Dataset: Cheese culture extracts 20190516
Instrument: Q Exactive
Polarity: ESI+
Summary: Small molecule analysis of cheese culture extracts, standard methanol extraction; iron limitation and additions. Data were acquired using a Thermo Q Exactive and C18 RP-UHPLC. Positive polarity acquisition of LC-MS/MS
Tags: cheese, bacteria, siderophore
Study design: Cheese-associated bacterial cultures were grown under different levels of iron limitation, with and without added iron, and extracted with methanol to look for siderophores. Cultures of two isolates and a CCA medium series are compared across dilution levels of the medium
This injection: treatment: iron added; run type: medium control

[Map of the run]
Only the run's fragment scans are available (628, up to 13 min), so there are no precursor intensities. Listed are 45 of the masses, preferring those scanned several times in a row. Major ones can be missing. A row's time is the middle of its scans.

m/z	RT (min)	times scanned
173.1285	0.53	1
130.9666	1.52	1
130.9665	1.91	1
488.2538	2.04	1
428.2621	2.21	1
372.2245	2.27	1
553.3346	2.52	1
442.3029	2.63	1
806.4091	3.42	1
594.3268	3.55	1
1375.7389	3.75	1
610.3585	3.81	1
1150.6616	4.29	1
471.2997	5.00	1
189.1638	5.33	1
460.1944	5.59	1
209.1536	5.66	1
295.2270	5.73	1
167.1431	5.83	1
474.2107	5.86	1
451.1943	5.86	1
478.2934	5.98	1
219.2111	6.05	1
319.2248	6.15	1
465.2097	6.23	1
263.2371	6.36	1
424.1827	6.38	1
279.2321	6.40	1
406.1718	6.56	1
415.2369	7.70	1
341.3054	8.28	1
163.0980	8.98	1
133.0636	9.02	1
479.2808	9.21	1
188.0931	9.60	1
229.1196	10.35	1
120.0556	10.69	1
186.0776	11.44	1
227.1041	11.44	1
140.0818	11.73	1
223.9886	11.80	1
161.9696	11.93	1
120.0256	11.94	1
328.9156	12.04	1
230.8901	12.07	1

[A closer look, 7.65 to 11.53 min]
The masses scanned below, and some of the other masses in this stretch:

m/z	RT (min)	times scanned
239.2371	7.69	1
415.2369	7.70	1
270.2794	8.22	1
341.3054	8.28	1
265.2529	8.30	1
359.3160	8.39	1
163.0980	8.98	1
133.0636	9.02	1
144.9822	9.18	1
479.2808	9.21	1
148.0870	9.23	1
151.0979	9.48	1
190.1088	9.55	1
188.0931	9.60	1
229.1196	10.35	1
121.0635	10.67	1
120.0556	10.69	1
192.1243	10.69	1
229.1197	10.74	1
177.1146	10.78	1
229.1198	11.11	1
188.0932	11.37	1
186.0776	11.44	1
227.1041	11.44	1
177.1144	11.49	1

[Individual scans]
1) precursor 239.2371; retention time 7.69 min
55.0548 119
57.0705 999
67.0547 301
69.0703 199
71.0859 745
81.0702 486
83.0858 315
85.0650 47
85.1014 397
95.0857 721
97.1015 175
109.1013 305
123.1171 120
Assigned ions: 95.0857 C7H11+, 81.0702 C6H9+, 71.0859 C5H11+, 57.0705 C4H9+. Composition C16H31O+; not identified further.

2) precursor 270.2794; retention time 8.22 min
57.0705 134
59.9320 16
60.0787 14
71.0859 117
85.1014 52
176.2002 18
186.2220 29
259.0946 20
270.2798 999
C17H36NO+; most likely C17H35NO as [M+H]+. No structure assigned.
Candidates for C17H35NO [M+H]+, with the chance of each:
N-hexadecylformamide, CCCCCCCCCCCCCCCCNC=O 0.06
Capsi-amide, CC(=O)NCCCCCCCCCCCCC(C)C 0.06
other 0.88

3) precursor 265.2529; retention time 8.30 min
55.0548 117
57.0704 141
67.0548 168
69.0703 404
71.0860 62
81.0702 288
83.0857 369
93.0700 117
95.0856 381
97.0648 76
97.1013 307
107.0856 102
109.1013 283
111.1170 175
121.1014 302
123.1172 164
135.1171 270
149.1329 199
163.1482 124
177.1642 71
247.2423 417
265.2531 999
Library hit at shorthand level: FA 18:1 | C18H34O2 | [M+H-H2O]+. The chain is known only by its carbons and double bonds.

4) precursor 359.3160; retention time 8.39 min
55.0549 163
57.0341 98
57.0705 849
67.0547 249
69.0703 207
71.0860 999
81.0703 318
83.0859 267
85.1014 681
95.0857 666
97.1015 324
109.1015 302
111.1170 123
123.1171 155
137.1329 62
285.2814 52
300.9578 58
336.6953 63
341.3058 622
MG 18:0, C21H42O4, [M+H]+ (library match). The spectrum gives chain length, not branching or attachment site.

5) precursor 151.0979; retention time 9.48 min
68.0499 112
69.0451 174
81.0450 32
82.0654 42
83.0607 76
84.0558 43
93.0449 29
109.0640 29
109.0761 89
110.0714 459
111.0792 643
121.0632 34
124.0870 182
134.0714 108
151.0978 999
Composition C7H11N4+; not identified further.

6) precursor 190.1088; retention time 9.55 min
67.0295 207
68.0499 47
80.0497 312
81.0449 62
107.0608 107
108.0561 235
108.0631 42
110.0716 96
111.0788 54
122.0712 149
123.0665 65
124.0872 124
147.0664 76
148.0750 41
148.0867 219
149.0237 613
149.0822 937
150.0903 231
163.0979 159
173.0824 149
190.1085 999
Composition C9H12N5+; not identified further.

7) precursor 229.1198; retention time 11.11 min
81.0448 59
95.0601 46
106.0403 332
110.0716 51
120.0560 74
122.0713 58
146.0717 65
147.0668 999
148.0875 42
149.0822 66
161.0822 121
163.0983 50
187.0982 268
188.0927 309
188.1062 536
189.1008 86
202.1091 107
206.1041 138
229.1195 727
Composition C11H13N6+; not identified further. This ion alone may not settle the call.

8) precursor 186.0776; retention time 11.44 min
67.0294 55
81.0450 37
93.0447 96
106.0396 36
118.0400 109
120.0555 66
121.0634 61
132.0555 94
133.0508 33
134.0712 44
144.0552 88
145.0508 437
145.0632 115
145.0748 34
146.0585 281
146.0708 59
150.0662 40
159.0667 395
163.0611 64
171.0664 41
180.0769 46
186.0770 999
Composition C9H8N5+; not identified further.

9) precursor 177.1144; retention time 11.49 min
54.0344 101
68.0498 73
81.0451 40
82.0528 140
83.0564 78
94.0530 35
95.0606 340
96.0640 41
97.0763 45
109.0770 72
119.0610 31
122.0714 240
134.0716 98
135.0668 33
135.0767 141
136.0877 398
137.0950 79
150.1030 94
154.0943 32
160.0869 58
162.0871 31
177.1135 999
Composition C9H13N4+; not identified further.

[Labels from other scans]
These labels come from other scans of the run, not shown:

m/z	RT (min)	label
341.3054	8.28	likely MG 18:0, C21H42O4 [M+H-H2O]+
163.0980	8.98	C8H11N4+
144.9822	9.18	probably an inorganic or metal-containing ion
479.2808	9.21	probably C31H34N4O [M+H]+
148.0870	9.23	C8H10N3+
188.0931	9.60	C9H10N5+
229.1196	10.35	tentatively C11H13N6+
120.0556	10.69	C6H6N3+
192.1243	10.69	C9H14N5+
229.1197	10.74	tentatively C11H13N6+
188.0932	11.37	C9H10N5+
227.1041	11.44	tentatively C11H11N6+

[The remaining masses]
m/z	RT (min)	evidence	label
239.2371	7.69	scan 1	C16H31O+
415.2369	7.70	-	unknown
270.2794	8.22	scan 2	probably C17H35NO [M+H]+
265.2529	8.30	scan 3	putatively FA 18:1, C18H34O2 [M+H-H2O]+
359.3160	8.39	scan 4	putatively MG 18:0, C21H42O4 [M+H]+
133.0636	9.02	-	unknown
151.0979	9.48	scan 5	C7H11N4+
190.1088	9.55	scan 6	C9H12N5+
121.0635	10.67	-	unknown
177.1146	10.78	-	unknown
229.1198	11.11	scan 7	probably C11H13N6+
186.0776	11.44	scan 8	C9H8N5+
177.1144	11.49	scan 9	C9H13N4+